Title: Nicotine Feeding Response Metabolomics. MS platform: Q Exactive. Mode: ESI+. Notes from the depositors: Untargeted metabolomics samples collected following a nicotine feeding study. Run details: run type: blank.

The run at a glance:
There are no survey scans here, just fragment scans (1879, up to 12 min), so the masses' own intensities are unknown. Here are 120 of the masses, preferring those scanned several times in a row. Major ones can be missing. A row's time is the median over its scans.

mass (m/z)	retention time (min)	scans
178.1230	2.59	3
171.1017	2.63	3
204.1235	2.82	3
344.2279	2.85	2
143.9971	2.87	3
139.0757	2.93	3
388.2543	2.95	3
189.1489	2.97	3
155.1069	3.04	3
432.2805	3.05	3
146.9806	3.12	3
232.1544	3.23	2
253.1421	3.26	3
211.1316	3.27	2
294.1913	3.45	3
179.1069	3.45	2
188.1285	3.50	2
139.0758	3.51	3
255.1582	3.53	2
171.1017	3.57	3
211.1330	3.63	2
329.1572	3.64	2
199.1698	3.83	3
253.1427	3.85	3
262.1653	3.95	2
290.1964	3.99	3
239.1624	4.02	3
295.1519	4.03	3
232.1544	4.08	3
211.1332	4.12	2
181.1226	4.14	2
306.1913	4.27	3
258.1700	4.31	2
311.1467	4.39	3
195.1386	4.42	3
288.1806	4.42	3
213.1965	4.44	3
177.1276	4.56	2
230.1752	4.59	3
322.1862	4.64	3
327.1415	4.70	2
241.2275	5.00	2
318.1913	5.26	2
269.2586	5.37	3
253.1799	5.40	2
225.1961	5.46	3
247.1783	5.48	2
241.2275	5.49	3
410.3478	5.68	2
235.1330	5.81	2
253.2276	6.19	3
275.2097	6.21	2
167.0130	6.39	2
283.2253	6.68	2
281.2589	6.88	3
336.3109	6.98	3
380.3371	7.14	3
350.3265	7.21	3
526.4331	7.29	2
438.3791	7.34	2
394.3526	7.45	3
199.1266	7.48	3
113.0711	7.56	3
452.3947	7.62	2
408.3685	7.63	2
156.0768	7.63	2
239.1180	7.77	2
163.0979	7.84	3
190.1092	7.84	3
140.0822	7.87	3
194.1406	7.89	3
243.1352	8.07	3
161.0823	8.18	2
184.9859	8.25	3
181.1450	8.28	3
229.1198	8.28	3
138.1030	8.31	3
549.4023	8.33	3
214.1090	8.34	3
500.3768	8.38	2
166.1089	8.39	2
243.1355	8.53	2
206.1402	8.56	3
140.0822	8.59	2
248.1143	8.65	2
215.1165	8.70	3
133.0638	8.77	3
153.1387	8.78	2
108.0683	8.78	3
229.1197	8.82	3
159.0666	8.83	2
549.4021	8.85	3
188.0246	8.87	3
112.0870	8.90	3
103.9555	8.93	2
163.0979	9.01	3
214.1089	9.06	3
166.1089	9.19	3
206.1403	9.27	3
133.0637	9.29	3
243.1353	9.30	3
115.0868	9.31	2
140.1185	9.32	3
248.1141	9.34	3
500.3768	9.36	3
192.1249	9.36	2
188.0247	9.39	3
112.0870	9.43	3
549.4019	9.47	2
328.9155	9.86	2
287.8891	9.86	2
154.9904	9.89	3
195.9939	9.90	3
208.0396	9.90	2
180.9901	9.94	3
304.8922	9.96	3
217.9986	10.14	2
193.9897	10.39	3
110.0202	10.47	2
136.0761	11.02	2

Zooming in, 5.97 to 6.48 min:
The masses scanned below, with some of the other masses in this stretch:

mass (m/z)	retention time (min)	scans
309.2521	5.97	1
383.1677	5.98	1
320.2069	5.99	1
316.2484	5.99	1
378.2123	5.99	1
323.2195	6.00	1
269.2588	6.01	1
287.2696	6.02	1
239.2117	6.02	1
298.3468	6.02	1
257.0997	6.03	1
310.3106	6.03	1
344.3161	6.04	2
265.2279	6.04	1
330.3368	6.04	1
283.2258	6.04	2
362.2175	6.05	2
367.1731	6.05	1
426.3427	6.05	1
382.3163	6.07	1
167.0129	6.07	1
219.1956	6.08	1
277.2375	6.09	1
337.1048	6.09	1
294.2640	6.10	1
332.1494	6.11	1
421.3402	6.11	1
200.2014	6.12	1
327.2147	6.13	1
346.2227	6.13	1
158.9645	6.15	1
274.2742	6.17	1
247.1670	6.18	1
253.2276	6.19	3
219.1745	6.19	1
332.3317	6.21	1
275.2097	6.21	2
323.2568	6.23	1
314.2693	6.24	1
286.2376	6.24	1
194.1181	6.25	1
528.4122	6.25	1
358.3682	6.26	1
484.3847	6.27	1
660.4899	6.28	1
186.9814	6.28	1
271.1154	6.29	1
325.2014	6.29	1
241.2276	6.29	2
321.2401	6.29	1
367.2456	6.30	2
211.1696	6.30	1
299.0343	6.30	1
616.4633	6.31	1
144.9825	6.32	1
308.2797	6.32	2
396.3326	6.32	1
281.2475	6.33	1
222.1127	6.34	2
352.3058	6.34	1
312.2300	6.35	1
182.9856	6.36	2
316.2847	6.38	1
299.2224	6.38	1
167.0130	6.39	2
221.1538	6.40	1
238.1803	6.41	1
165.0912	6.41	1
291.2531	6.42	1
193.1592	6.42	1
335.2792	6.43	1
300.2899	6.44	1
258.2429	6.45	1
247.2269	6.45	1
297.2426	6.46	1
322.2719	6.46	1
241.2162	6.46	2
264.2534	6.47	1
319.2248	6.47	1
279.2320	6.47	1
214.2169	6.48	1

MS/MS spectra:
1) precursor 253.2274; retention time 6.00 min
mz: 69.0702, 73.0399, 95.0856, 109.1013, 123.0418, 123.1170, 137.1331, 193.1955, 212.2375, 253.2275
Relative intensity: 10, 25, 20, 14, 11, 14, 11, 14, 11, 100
Ion formula probably C15H29N2O+. This scan alone may not settle the call.
Peaks: 253.2275 C15H29N2O+ (precursor) | 193.1955 C14H25+ (CH4N2O lost) | 137.1331 C10H17+ | 123.1170 C9H15+ | 109.1013 C8H13+ | 95.0856 C7H11+ | 73.0399 C2H5N2O+ | 69.0702 C5H9+

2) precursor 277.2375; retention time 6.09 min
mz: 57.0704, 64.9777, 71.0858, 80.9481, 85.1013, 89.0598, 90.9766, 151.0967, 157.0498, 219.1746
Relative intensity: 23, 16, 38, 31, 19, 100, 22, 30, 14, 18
Tentatively 2-[2-(2-nonoxyethoxy)ethoxy]ethanol, CCCCCCCCCOCCOCCOCCO (C15H32O4, [M+H]+).
Chance of each structure for C15H32O4 [M+H]+: 2-[2-(2-nonoxyethoxy)ethoxy]ethanol, CCCCCCCCCOCCOCCOCCO 0.67 | something else 0.33
Peaks: 151.0967 C6H15O4+ | 85.1013 C6H13+ | 71.0858 C5H11+ | 57.0704 C4H9+

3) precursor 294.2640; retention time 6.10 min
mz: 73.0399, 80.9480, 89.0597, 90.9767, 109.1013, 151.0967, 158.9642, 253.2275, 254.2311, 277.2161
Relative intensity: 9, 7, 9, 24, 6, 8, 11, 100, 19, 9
Elutes with scan 2, and together they fit one molecule, C15H32O4, as [M+H]+ there and [M+NH4]+ here. So this ion is probably C15H36NO4+.

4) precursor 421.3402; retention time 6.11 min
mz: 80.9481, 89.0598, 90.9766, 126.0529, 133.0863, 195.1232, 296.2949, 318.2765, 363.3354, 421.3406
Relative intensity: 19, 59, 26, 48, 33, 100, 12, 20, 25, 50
Likely pendecamaine, CCCCCCCCCCCCCCCC(=O)NCCC[N+](C)(C)CC(=O)[O-] or a close isomer (C23H46N2O3, [M+Na]+). This ion alone may not settle the call.
Peaks: 421.3406 C23H46N2NaO3+ (precursor) | 363.3354 C21H44N2NaO+ (C2H2O2 lost) | 318.2765 C19H37NNaO+ | 296.2949 C19H38NO+ | 126.0529 C4H9NNaO2+

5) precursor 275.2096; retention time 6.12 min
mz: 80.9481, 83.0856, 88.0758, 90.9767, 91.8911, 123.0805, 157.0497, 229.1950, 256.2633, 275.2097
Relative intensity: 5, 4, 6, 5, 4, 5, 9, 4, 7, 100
Ion formula probably C15H28N2NaO+. This ion alone may not settle the call.

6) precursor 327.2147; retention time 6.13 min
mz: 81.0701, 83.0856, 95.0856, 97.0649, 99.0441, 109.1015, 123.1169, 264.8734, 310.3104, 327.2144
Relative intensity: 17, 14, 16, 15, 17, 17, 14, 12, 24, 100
By mass alone: 123.1169 C9H15+, 109.1015 C8H13+, 99.0441 C5H7O2+, 97.0649 C6H9O+, 95.0856 C7H11+, 83.0856 C6H11+, 81.0701 C6H9+. No confident formula. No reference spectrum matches.

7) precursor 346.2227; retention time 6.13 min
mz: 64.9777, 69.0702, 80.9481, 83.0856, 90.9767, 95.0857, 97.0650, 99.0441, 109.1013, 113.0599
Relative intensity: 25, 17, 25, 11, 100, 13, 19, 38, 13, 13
Ion formula probably C17H32NO6+. Much of the strong signal is not assigned to this ion.

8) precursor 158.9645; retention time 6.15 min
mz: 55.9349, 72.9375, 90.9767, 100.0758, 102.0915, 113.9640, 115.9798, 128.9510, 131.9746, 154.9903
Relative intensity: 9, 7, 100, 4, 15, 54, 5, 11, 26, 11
Likely salt cluster ion.

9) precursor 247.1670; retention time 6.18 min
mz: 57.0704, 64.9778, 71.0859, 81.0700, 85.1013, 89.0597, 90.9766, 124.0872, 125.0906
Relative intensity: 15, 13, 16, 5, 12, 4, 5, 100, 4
Ion formula probably C12H19N6+. This scan alone may not settle the call.
Peaks: 124.0872 C6H10N3+ | 85.1013 C6H13+ | 81.0700 C6H9+ | 71.0859 C5H11+ | 57.0704 C4H9+

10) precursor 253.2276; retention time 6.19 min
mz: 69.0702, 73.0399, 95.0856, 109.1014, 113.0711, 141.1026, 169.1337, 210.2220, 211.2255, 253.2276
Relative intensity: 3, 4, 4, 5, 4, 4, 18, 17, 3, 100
Ion formula probably C15H29N2O+. This scan alone may not settle the call.
Peaks: 253.2276 C15H29N2O+ (precursor) | 210.2220 C14H28N+ (HNCO lost) | 169.1337 C9H17N2O+ (C6H12 lost) | 141.1026 C7H13N2O+ | 113.0711 C5H9N2O+ | 109.1014 C8H13+ | 95.0856 C7H11+ | 73.0399 C2H5N2O+ | 69.0702 C5H9+

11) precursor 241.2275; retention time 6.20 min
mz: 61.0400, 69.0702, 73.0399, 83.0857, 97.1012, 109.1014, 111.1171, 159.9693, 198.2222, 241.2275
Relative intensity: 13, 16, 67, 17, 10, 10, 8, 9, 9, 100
Ion C14H29N2O+, likely [M+H]+ of C14H28N2O; structure open.
Chance of each structure for C14H28N2O [M+H]+: 5,5-dipentyl-1,3-diazinan-2-one, CCCCCC1(CCCCC)CNC(=O)NC1 0.08 | 4-undecylimidazolidin-2-one, CCCCCCCCCCCC1CNC(=O)N1 0.08 | something else 0.84
Peaks: 241.2275 C14H29N2O+ (precursor) | 198.2222 C13H28N+ (HNCO lost) | 111.1171 C8H15+ | 109.1014 C8H13+ | 97.1012 C7H13+ | 83.0857 C6H11+ | 73.0399 C2H5N2O+ | 69.0702 C5H9+

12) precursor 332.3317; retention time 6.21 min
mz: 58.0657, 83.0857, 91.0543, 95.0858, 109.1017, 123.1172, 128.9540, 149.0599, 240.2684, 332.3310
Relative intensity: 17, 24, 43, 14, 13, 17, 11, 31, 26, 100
Ion formula probably C23H42N+.
Peaks: 332.3310 C23H42N+ (precursor) | 240.2684 C16H34N+ (C7H8 lost) | 123.1172 C9H15+ | 109.1017 C8H13+ | 95.0858 C7H11+ | 91.0543 C7H7+ | 83.0857 C6H11+ | 58.0657 C3H8N+

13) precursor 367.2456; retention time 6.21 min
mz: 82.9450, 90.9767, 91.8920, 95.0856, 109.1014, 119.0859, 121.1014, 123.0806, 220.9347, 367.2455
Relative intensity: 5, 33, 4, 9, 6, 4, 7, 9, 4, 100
By mass alone: 121.1014 C9H13+, 119.0859 C9H11+, 109.1014 C8H13+, 95.0856 C7H11+. No confident formula. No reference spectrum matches.

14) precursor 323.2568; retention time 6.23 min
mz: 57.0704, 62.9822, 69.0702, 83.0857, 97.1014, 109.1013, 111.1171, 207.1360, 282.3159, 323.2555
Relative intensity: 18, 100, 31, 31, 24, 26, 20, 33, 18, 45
By mass alone: 111.1171 C8H15+, 109.1013 C8H13+, 97.1014 C7H13+, 83.0857 C6H11+, 69.0702 C5H9+, 57.0704 C4H9+. No confident formula. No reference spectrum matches.

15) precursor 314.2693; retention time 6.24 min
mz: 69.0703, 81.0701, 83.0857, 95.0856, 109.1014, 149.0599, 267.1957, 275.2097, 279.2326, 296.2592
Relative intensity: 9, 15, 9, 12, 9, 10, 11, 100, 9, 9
Ion C18H36NO3+, likely [M+NH4]+ of C18H32O3; structure open. Much of the strong signal is not assigned to this ion.

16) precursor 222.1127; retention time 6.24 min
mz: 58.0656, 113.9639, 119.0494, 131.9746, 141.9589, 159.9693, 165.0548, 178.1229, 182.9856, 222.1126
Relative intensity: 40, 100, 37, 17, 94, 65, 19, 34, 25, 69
Ion formula probably C12H16NO3+. Much of the strong signal is not assigned to this ion.

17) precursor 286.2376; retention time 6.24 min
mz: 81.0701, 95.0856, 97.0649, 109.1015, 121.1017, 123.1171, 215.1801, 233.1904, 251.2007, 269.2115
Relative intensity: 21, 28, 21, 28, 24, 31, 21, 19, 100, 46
The ion is C16H32NO3+.
Peaks: 269.2115 C16H29O3+ (NH3 lost) | 251.2007 C16H27O2+ (H2O + NH3 lost) | 233.1904 C16H25O+ (2 H2O + NH3 lost) | 215.1801 C16H23+ | 123.1171 C9H15+ | 121.1017 C9H13+ | 109.1015 C8H13+ | 97.0649 C6H9O+ | 95.0856 C7H11+ | 81.0701 C6H9+

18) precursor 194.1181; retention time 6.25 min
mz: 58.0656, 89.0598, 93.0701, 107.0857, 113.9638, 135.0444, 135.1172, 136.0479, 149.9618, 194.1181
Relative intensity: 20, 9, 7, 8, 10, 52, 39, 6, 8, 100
Ion formula probably C11H16NO2+.
Peaks: 194.1181 C11H16NO2+ (precursor) | 135.1172 C10H15+ (CHNO2 lost) | 135.0444 C8H7O2+ (C3H9N lost) | 107.0857 C8H11+ (C3H5NO2 lost) | 93.0701 C7H9+ | 58.0656 C3H8N+

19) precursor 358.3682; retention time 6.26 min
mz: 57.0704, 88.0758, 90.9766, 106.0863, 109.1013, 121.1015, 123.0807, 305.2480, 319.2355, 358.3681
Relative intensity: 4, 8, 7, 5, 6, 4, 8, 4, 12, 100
Ion formula probably C22H48NO2+. This spectrum alone may not be enough to confirm it.
Peaks: 358.3681 C22H48NO2+ (precursor) | 121.1015 C9H13+ | 109.1013 C8H13+ | 57.0704 C4H9+

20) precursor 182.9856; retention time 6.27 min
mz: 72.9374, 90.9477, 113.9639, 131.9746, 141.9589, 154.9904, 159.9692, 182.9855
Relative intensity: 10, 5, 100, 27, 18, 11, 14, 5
Likely inorganic or metal-containing ion.

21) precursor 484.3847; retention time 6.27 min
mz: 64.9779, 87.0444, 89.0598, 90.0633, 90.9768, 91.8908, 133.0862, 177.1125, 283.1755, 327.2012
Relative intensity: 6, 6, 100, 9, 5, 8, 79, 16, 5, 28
Tentatively CCCCCCCCCCOCCOCCOCCOCCOCCOCCOCCO or a related isomer (C24H50O8, [M+NH4]+). Likely class: Organooxygen compounds.
Peaks: 327.2012 C14H31O8+ | 283.1755 C12H27O7+ | 177.1125 C8H17O4+ | 133.0862 C6H13O3+ | 89.0598 C4H9O2+ | 87.0444 C4H7O2+

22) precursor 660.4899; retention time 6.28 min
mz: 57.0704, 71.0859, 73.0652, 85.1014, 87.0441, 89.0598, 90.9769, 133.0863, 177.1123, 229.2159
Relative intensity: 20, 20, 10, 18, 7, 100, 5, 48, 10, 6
Tentatively CCCCCCCCCCOCCOCCOCCOCCOCCOCCOCCOCCOCCOCCOCCO or a related isomer (C32H66O12, [M+NH4]+).
Peaks: 229.2159 C14H29O2+ | 177.1123 C8H17O4+ | 133.0863 C6H13O3+ | 89.0598 C4H9O2+ | 87.0441 C4H7O2+ | 85.1014 C6H13+ | 73.0652 C4H9O+ | 71.0859 C5H11+ | 57.0704 C4H9+

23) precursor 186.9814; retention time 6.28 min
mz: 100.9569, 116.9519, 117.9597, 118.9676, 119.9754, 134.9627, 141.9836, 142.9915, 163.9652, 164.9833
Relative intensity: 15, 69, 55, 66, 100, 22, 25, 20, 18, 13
Likely inorganic or metal-containing ion.

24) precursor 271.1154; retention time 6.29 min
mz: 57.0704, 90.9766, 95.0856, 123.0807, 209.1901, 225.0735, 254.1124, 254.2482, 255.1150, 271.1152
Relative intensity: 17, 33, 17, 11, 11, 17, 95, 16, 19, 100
Mass differences fit C2H6O to 225.0735. By mass alone: 95.0856 C7H11+, 57.0704 C4H9+. No confident formula. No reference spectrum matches.

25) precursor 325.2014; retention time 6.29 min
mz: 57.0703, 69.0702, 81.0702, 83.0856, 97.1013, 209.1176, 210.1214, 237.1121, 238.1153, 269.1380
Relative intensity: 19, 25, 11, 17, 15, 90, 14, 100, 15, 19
Ion C18H29O5+, likely [M+H]+ of C18H28O5; structure open.
Peaks: 269.1380 C14H21O5+ (C4H8 lost) | 237.1121 C13H17O4+ (C5H12O lost) | 209.1176 C12H17O3+ | 97.1013 C7H13+ | 83.0856 C6H11+ | 81.0702 C6H9+ | 69.0702 C5H9+ | 57.0703 C4H9+

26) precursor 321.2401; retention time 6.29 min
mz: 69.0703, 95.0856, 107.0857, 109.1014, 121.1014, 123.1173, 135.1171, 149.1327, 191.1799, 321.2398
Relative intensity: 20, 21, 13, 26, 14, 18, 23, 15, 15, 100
Ion formula probably C18H34NaO3+. This spectrum alone may not be enough to confirm it.
Peaks: 321.2398 C18H34NaO3+ (precursor) | 191.1799 C14H23+ | 149.1327 C11H17+ | 135.1171 C10H15+ | 123.1173 C9H15+ | 121.1014 C9H13+ | 109.1014 C8H13+ | 107.0857 C8H11+ | 95.0856 C7H11+ | 69.0703 C5H9+

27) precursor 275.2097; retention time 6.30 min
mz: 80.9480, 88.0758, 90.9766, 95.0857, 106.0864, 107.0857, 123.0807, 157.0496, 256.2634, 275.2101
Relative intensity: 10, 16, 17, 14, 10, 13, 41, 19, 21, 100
By mass alone: 107.0857 C8H11+, 106.0864 C4H12NO2+, 95.0857 C7H11+, 88.0758 C4H10NO+. No confident formula. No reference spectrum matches.

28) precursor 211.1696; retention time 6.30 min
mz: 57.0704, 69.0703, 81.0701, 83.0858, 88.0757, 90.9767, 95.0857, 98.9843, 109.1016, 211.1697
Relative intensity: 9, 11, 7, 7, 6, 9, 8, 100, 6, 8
Ion formula probably C13H23O2+. Much of the strong signal is not assigned to this ion.

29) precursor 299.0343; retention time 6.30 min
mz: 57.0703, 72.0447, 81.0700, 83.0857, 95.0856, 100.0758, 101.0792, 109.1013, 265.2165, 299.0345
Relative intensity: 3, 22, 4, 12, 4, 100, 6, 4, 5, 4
By mass alone: 83.0857 C6H11+, 72.0447 C3H6NO+. Formula candidates: C13H13Cl2N2O2+ 0.19. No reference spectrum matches.

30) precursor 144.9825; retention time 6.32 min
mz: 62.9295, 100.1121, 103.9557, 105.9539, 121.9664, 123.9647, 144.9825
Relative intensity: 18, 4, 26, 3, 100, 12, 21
Likely inorganic or metal-containing ion.

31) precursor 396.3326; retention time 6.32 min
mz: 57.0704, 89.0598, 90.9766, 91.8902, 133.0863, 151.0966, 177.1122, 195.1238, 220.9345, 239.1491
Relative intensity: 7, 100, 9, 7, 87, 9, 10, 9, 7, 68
Tentatively 2-[2-[2-[2-(2-decoxyethoxy)ethoxy]ethoxy]ethoxy]ethanol, CCCCCCCCCCOCCOCCOCCOCCOCCO or a related isomer (C20H42O6, [M+NH4]+). Likely class: Organooxygen compounds.
Peaks: 239.1491 C10H23O6+ | 195.1238 C8H19O5+ | 177.1122 C8H17O4+ | 151.0966 C6H15O4+ | 133.0863 C6H13O3+ | 89.0598 C4H9O2+ | 57.0704 C4H9+

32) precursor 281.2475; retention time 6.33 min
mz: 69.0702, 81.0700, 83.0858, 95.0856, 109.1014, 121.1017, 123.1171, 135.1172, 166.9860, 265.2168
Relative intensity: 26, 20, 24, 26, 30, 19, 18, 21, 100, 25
The ion is C18H33O2+.
Peaks: 265.2168 C17H29O2+ (CH4 lost) | 135.1172 C10H15+ | 123.1171 C9H15+ | 121.1017 C9H13+ | 109.1014 C8H13+ | 95.0856 C7H11+ | 83.0858 C6H11+ | 81.0700 C6H9+ | 69.0702 C5H9+

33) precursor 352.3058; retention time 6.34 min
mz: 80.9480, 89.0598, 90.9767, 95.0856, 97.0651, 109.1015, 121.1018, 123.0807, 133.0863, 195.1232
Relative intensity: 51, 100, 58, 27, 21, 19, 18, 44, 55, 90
Ion C18H42NO5+, likely [M+NH4]+ of C18H38O5; structure open.
Chance of each structure for C18H38O5 [M+NH4]+: 2-[2-[2-(2-decoxyethoxy)ethoxy]ethoxy]ethanol, CCCCCCCCCCOCCOCCOCCOCCO 0.31 | 2-[2-[2-(2-decan-2-yloxyethoxy)ethoxy]ethoxy]ethanol, CCCCCCCCC(C)OCCOCCOCCOCCO 0.18 | something else 0.51
Peaks: 195.1232 C8H19O5+ | 121.1018 C9H13+ | 109.1015 C8H13+ | 97.0651 C6H9O+ | 95.0856 C7H11+

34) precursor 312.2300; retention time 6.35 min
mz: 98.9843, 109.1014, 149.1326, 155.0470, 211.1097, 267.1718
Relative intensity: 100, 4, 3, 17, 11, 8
Ion C14H35NO4P+, likely [M+NH4]+ of C14H31O4P; structure open.
Chance of each structure for C14H31O4P [M+NH4]+: dibutyl hexyl phosphate, CCCCCCOP(=O)(OCCCC)OCCCC 0.11 | butyl ethyl octyl phosphate, CCCCCCCCOP(=O)(OCC)OCCCC 0.04 | something else 0.85
Peaks: 267.1718 C12H28O4P+ (C2H7N lost) | 211.1097 C8H20O4P+ | 155.0470 C4H12O4P+ | 98.9843 H4O4P+

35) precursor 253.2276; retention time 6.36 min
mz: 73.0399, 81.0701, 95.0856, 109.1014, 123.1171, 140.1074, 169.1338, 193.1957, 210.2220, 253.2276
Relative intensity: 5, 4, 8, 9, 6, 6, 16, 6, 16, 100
Ion formula probably C15H29N2O+. This scan alone may not settle the call.
Peaks: 253.2276 C15H29N2O+ (precursor) | 210.2220 C14H28N+ (HNCO lost) | 193.1957 C14H25+ (CH4N2O lost) | 169.1338 C9H17N2O+ (C6H12 lost) | 140.1074 C8H14NO+ | 123.1171 C9H15+ | 109.1014 C8H13+ | 95.0856 C7H11+ | 81.0701 C6H9+ | 73.0399 C2H5N2O+

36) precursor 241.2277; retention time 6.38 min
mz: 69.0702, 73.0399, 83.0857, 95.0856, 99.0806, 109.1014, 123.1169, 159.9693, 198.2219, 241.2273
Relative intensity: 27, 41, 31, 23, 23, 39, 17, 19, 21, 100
Ion C14H29N2O+, likely [M+H]+ of C14H28N2O; structure open.
Peaks: 241.2273 C14H29N2O+ (precursor) | 198.2219 C13H28N+ (HNCO lost) | 123.1169 C9H15+ | 109.1014 C8H13+ | 99.0806 C6H11O+ | 95.0856 C7H11+ | 83.0857 C6H11+ | 73.0399 C2H5N2O+ | 69.0702 C5H9+

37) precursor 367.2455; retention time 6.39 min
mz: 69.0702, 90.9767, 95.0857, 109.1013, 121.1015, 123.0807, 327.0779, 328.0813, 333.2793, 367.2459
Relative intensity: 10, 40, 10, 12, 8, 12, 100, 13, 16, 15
By mass alone: 121.1015 C9H13+, 109.1013 C8H13+, 95.0857 C7H11+, 69.0702 C5H9+. No confident formula. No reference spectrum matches.

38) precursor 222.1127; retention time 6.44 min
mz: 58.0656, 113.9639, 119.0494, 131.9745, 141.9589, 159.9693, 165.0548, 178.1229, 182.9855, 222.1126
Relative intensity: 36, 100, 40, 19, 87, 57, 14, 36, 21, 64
Ion formula probably C12H16NO3+. Much of the strong signal is not assigned to this ion.

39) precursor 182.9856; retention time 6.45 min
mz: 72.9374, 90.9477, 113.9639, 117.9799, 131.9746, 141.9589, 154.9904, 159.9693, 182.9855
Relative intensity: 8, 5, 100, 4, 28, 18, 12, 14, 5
Likely inorganic or metal-containing ion.

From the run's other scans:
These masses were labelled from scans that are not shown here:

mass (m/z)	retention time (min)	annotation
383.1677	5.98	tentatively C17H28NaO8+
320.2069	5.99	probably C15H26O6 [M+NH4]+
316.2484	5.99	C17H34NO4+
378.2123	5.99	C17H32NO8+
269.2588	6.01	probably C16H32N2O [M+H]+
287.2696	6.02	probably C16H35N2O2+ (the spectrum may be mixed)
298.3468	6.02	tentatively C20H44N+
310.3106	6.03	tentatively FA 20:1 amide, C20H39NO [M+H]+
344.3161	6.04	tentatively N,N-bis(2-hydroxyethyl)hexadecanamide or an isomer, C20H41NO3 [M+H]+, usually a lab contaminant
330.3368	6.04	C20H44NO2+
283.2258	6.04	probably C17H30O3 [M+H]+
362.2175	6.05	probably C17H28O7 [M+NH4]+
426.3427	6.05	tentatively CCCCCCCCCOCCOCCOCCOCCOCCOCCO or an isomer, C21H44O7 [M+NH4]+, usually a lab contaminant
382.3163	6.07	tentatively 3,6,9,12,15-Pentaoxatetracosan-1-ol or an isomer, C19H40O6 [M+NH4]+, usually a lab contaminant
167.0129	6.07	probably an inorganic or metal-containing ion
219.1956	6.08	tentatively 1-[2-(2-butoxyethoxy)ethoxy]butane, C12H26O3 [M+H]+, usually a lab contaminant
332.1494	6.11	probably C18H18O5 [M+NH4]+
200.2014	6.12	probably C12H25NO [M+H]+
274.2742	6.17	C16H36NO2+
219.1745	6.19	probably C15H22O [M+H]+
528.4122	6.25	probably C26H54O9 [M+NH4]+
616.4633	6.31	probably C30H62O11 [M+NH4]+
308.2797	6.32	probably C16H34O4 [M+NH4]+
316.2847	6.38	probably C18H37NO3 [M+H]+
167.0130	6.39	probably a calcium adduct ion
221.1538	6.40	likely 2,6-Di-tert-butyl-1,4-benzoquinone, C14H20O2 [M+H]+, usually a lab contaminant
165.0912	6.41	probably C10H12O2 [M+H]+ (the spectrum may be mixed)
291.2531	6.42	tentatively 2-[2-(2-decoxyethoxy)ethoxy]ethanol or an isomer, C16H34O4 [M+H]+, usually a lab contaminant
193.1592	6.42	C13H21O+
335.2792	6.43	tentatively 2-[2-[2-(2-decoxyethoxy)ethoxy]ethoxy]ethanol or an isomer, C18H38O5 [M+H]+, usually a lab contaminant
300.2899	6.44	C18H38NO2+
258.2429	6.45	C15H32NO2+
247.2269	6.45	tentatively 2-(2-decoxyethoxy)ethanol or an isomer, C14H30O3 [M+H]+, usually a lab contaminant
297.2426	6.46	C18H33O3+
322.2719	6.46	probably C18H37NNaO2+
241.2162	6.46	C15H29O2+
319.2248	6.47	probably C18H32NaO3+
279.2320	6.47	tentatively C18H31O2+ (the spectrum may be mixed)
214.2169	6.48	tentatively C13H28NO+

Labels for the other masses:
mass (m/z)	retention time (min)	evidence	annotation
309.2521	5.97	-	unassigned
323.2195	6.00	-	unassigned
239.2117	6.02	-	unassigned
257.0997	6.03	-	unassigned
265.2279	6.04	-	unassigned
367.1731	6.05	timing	probably [M+Na]+ of the molecule that gives 362.2175 (C17H28O7)
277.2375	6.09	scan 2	tentatively 2-[2-(2-nonoxyethoxy)ethoxy]ethanol, C15H32O4 [M+H]+, usually a lab contaminant
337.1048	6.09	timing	probably [M+Na]+ of the molecule that gives 332.1494 (C18H18O5)
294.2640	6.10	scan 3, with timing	probably [M+NH4]+ of the molecule that gives 277.2375 (tentatively 2-[2-(2-nonoxyethoxy)ethoxy]ethanol), usually a lab contaminant
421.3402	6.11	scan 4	likely pendecamaine or an isomer, C23H46N2O3 [M+Na]+, usually a lab contaminant
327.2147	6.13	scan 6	unassigned
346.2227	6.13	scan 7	tentatively C17H32NO6+ (the spectrum may be mixed)
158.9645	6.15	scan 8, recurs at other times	probably a salt cluster ion (perhaps background, or a peak's tail)
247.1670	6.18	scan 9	tentatively C12H19N6+
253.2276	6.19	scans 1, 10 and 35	tentatively C15H29N2O+
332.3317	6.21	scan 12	tentatively C23H42N+
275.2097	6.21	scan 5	tentatively C15H28N2NaO+
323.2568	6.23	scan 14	unassigned
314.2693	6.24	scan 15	probably C18H32O3 [M+NH4]+ (the spectrum may be mixed)
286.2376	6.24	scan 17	C16H32NO3+
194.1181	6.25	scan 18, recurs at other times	tentatively C11H16NO2+ (perhaps background, or a peak's tail)
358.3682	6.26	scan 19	tentatively C22H48NO2+
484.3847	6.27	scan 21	tentatively CCCCCCCCCCOCCOCCOCCOCCOCCOCCOCCO or an isomer, C24H50O8 [M+NH4]+, usually a lab contaminant
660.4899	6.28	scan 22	tentatively CCCCCCCCCCOCCOCCOCCOCCOCCOCCOCCOCCOCCOCCOCCO or an isomer, C32H66O12 [M+NH4]+, usually a lab contaminant
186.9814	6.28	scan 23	probably an inorganic or metal-containing ion
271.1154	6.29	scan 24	unassigned
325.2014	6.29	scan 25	probably C18H28O5 [M+H]+
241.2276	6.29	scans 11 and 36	probably C14H28N2O [M+H]+
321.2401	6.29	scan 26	tentatively C18H34NaO3+
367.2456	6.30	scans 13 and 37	unassigned
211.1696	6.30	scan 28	tentatively C13H23O2+ (the spectrum may be mixed)
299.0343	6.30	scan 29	unassigned
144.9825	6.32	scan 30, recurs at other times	probably an inorganic or metal-containing ion (perhaps background, or a peak's tail)
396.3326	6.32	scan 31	tentatively 2-[2-[2-[2-(2-decoxyethoxy)ethoxy]ethoxy]ethoxy]ethanol or an isomer, C20H42O6 [M+NH4]+, usually a lab contaminant
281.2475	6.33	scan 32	C18H33O2+
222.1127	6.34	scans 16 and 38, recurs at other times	tentatively C12H16NO3+ (the spectrum may be mixed) (perhaps background, or a peak's tail)
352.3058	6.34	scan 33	probably C18H38O5 [M+NH4]+
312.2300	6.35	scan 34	probably C14H31O4P [M+NH4]+
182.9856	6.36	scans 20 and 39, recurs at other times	probably an inorganic or metal-containing ion (perhaps background, or a peak's tail)
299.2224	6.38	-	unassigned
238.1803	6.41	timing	probably [M+NH4]+ of the molecule that gives 221.1538 (likely 2,6-Di-tert-butyl-1,4-benzoquinone), usually a lab contaminant
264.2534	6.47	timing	probably [M+NH4]+ of the molecule that gives 247.2269 (tentatively 2-(2-decoxyethoxy)ethanol or an isomer), usually a lab contaminant

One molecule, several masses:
- At 6.05 min, 2 masses probably come from one molecule, C17H28O7: 362.2175 [M+NH4]+ and 367.1731 [M+Na]+.
- At 6.09 min, 2 masses probably come from one molecule, tentatively 2-[2-(2-nonoxyethoxy)ethoxy]ethanol (C15H32O4), usually a lab contaminant: 277.2375 [M+H]+ and 294.2640 [M+NH4]+.
- At 6.11 min, 2 masses probably come from one molecule, C18H18O5: 332.1494 [M+NH4]+ and 337.1048 [M+Na]+.
- At 6.40 min, 2 masses probably come from one molecule, likely 2,6-Di-tert-butyl-1,4-benzoquinone (C14H20O2), usually a lab contaminant: 221.1538 [M+H]+ and 238.1803 [M+NH4]+.
- At 6.45 min, 2 masses probably come from one molecule, tentatively 2-(2-decoxyethoxy)ethanol or an isomer (C14H30O3), usually a lab contaminant: 247.2269 [M+H]+ and 264.2534 [M+NH4]+.